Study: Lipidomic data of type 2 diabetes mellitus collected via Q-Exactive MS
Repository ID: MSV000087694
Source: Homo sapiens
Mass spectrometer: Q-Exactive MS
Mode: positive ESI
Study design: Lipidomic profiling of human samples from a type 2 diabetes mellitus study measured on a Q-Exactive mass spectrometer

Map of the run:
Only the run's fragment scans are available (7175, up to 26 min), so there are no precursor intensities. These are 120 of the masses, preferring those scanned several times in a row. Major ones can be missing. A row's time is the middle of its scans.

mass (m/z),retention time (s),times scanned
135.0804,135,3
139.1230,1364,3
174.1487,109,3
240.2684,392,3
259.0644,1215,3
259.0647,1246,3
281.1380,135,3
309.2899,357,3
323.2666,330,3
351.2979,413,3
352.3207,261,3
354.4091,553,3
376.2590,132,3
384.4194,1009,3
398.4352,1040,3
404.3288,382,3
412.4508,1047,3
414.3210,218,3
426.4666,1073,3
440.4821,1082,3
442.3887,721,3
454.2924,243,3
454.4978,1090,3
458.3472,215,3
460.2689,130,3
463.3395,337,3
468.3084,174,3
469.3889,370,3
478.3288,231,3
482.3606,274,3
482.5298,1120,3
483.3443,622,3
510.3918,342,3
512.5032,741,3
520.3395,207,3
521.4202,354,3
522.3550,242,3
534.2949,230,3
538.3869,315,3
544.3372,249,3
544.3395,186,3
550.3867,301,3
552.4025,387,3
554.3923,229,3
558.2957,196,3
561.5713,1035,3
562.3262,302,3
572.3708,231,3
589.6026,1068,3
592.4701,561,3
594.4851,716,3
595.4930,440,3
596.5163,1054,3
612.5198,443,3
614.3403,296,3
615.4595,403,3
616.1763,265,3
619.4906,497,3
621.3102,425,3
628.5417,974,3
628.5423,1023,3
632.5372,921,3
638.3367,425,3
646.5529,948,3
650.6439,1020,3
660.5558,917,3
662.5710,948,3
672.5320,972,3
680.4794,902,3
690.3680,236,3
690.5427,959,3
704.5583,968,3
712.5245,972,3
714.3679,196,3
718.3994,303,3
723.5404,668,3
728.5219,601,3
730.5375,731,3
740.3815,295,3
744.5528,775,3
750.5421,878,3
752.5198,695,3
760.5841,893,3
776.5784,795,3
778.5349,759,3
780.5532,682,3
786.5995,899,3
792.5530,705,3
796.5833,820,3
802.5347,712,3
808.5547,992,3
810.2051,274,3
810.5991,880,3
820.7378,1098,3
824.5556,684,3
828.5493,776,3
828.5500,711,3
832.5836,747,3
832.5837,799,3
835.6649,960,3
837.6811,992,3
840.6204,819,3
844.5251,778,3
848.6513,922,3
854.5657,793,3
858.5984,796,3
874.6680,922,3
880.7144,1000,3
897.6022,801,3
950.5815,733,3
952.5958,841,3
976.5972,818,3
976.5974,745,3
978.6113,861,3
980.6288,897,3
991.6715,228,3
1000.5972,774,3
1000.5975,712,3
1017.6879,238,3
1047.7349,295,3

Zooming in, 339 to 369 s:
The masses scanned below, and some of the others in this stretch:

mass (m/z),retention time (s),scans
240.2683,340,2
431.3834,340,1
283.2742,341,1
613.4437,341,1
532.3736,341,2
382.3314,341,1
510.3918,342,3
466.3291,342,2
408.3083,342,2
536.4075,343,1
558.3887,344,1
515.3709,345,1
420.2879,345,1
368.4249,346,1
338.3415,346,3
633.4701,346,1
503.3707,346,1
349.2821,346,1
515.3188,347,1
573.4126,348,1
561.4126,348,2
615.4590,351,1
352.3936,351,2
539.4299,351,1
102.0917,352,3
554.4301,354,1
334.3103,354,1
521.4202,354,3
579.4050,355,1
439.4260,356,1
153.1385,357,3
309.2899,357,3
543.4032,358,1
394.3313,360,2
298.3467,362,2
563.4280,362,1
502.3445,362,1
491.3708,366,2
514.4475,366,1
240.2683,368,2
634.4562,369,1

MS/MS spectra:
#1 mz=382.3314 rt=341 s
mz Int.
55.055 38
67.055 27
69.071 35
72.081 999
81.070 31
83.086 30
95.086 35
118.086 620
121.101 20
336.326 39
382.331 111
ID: A weak lead: FA 18:1 amide of valine, C23H43NO3, [M+H]+. Estimated probability 0.60.
Annotated peaks:
- 72.081 = C4H10N+
- 118.086 = C5H12NO2+
- 382.331 = C23H44NO3+ (precursor)

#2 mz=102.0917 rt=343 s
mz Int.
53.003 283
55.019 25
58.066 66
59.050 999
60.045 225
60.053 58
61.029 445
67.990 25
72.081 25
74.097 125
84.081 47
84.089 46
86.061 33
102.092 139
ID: Tentative composition C5H12NO+. Estimated probability 0.90.
Annotated peaks:
- 58.066 = C3H8N+ (C2H4O lost)
- 59.050 = C3H7O+ (C2H5N lost)
- 60.045 = C2H6NO+ (C3H6 lost)
- 74.097 = C4H12N+ (CO lost)
- 84.081 = C5H10N+ (H2O lost)
- 102.092 = C5H12NO+ (precursor)

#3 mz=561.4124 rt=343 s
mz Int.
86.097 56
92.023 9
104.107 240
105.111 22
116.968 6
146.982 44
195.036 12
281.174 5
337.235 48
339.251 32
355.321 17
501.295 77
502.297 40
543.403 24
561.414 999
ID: By mass alone: 104.107 C5H14NO+, 86.097 C5H12N+.

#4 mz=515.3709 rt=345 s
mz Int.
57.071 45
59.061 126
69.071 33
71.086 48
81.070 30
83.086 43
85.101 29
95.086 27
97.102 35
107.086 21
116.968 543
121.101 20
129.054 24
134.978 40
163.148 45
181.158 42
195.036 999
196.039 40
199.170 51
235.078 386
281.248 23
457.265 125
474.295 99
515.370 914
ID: Tentative composition C30H52NaO5+. Another ion of the same compound would help confirm this. Some main peaks are unassigned, so the spectrum may be mixed.

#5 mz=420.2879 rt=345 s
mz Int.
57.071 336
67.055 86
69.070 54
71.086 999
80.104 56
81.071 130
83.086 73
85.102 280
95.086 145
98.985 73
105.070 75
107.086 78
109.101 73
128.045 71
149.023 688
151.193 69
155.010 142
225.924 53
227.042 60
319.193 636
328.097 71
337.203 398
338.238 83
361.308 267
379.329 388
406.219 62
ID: Comes out with scan 1, and together they fit one molecule, C23H43NO3, as [M+H]+ there and [M+K]+ here. Without that clue: By mass alone: 109.101 C8H13+, 107.086 C8H11+, 105.070 C8H9+, 95.086 C7H11+, 85.102 C6H13+, 83.086 C6H11+, 81.071 C6H9+, 71.086 C5H11+, 69.070 C5H9+.

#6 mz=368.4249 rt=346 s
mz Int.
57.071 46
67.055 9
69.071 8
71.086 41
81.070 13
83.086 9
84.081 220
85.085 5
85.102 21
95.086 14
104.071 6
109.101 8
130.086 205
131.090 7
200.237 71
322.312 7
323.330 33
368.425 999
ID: Ion C25H54N+, likely [M+H]+ of C25H53N; structure open.

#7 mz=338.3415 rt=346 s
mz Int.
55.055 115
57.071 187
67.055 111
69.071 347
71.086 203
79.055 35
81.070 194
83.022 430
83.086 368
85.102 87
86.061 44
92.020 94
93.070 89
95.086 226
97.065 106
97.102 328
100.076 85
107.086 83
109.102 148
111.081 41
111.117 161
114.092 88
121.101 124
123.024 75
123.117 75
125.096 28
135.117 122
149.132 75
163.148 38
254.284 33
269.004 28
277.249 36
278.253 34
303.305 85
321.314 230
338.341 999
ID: A weak lead: FA 22:1 amide, C22H43NO, [M+H]+. Estimated probability 0.57.
Annotated peaks:
- 55.055 = C4H7+
- 57.071 = C4H9+
- 67.055 = C5H7+
- 69.071 = C5H9+
- 71.086 = C5H11+
- 79.055 = C6H7+
- 81.070 = C6H9+
- 83.086 = C6H11+
- 85.102 = C6H13+
- 86.061 = C4H8NO+
- 93.070 = C7H9+
- 95.086 = C7H11+
- 97.065 = C6H9O+
- 97.102 = C7H13+
- 100.076 = C5H10NO+
- 107.086 = C8H11+
- 109.102 = C8H13+
- 111.081 = C7H11O+
- 111.117 = C8H15+
- 114.092 = C6H12NO+
- 121.101 = C9H13+
- 123.117 = C9H15+
- 125.096 = C8H13O+
- 135.117 = C10H15+
- 149.132 = C11H17+
- 163.148 = C12H19+
- 254.284 = C17H36N+ (C5H8O lost)
- 303.305 = C22H39+ (H2O + NH3 lost)
- 338.341 = C22H44NO+ (precursor)

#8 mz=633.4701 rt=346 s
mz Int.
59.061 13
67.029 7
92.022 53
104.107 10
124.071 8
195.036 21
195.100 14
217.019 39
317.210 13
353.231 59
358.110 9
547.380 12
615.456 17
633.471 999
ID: By mass alone: 104.107 C5H14NO+, 67.029 C3H3N2+.

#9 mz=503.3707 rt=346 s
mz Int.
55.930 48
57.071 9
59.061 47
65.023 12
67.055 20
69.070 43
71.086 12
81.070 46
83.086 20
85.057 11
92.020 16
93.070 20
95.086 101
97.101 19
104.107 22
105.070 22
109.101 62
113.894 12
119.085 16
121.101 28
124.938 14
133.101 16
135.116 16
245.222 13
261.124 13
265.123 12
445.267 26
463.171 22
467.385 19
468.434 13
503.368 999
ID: By mass alone: 133.101 C10H13+, 109.101 C8H13+, 105.070 C8H9+, 104.107 C5H14NO+, 97.101 C7H13+, 95.086 C7H11+, 93.070 C7H9+, 83.086 C6H11+, 81.070 C6H9+, 71.086 C5H11+, 69.070 C5H9+, 67.055 C5H7+.

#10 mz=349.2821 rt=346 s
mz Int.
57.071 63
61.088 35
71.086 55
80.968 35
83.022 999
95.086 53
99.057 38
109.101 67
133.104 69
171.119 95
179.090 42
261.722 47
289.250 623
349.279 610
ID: By mass alone: 109.101 C8H13+, 95.086 C7H11+, 71.086 C5H11+.

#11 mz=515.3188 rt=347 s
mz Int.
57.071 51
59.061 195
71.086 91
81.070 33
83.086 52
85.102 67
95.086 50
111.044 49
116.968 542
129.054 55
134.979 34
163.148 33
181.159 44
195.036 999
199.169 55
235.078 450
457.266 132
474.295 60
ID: By mass alone: 95.086 C7H11+, 85.102 C6H13+, 83.086 C6H11+, 71.086 C5H11+.

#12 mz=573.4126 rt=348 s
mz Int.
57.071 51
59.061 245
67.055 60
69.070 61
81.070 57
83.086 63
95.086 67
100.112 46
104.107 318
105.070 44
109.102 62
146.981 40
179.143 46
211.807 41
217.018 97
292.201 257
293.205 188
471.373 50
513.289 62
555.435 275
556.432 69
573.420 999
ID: By mass alone: 109.102 C8H13+, 105.070 C8H9+, 104.107 C5H14NO+, 100.112 C6H14N+, 95.086 C7H11+, 83.086 C6H11+, 81.070 C6H9+, 69.070 C5H9+, 67.055 C5H7+, 59.061 C2H7N2+.

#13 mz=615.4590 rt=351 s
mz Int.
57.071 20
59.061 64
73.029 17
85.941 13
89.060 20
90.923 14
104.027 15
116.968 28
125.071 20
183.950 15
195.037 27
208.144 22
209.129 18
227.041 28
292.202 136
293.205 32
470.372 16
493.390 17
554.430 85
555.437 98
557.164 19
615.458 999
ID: Tentative composition C36H64NaO6+. This scan alone may not settle the call.

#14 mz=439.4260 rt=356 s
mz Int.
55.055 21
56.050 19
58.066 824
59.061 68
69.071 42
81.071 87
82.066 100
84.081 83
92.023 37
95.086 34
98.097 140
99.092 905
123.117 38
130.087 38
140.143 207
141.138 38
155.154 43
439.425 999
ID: Tentative composition C27H55N2O2+. Estimated probability 0.67.
Annotated peaks:
- 58.066 = C3H8N+
- 59.061 = C2H7N2+
- 69.071 = C5H9+
- 81.071 = C6H9+
- 82.066 = C5H8N+
- 84.081 = C5H10N+
- 98.097 = C6H12N+
- 99.092 = C5H11N2+
- 123.117 = C9H15+
- 130.087 = C6H12NO2+
- 140.143 = C9H18N+
- 141.138 = C8H17N2+
- 155.154 = C9H19N2+
- 439.425 = C27H55N2O2+ (precursor)

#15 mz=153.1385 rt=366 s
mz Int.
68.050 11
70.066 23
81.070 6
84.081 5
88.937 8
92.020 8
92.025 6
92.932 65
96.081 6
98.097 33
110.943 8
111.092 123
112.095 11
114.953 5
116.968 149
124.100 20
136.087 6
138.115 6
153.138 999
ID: Ion formula C9H17N2+; adduct and structure open.

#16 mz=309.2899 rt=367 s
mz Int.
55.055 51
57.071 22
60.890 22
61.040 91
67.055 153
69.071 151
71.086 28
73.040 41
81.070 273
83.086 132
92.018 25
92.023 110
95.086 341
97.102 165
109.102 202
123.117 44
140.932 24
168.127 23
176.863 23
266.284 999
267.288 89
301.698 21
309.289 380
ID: Ion formula C19H37N2O+; adduct and structure open. Estimated probability 0.95. Likely class: Carboximidic acids and derivatives.
Annotated peaks:
- 55.055 = C4H7+
- 67.055 = C5H7+
- 69.071 = C5H9+
- 73.040 = C2H5N2O+
- 81.070 = C6H9+
- 83.086 = C6H11+
- 95.086 = C7H11+
- 97.102 = C7H13+
- 109.102 = C8H13+
- 123.117 = C9H15+
- 309.289 = C19H37N2O+ (precursor)

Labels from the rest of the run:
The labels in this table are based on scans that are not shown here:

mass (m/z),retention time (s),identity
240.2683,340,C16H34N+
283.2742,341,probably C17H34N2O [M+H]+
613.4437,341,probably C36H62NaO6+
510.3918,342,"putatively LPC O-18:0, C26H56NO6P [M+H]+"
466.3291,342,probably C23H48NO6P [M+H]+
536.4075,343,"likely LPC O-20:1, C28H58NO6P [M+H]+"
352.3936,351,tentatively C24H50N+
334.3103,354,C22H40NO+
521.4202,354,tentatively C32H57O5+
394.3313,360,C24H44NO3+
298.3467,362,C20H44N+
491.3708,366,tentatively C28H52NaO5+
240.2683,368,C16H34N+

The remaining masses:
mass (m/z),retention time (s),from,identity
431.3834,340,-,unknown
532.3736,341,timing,probably [M+Na]+ of the molecule that gives 510.3918 (putatively LPC O-18:0)
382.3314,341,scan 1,"tentatively FA 18:1 amide of valine, C23H43NO3 [M+H]+"
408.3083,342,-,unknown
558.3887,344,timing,probably [M+Na]+ of the molecule that gives 536.4075 (likely LPC O-20:1)
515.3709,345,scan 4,tentatively C30H52NaO5+ (the spectrum may be mixed)
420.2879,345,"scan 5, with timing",probably [M+K]+ of the molecule that gives 382.3314 (tentatively FA 18:1 amide of valine)
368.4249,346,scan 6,probably C25H53N [M+H]+
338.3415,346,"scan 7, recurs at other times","tentatively FA 22:1 amide, C22H43NO [M+H]+, usually a lab contaminant (perhaps background, or a peak's tail)"
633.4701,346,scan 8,unknown
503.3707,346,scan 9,unknown
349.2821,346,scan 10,unknown
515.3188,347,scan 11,unknown
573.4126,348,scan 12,unknown
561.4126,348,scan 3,unknown
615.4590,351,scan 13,tentatively C36H64NaO6+
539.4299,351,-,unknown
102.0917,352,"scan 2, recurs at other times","tentatively C5H12NO+ (perhaps background, or a peak's tail)"
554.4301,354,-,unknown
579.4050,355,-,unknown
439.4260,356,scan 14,tentatively C27H55N2O2+
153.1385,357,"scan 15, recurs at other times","probably C9H17N2+ (perhaps background, or a peak's tail)"
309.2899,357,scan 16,C19H37N2O+
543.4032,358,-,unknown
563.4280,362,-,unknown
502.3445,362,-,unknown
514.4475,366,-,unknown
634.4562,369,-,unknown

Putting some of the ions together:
- At 341 s, 2 masses probably come from one molecule, tentatively FA 18:1 amide of valine (C23H43NO3): 382.3314 [M+H]+ and 420.2879 [M+K]+.
- At 342 s, 2 masses probably come from one molecule, putatively LPC O-18:0 (C26H56NO6P): 510.3918 [M+H]+ and 532.3736 [M+Na]+.
- At 343 s, 2 masses probably come from one molecule, likely LPC O-20:1 (C28H58NO6P): 536.4075 [M+H]+ and 558.3887 [M+Na]+.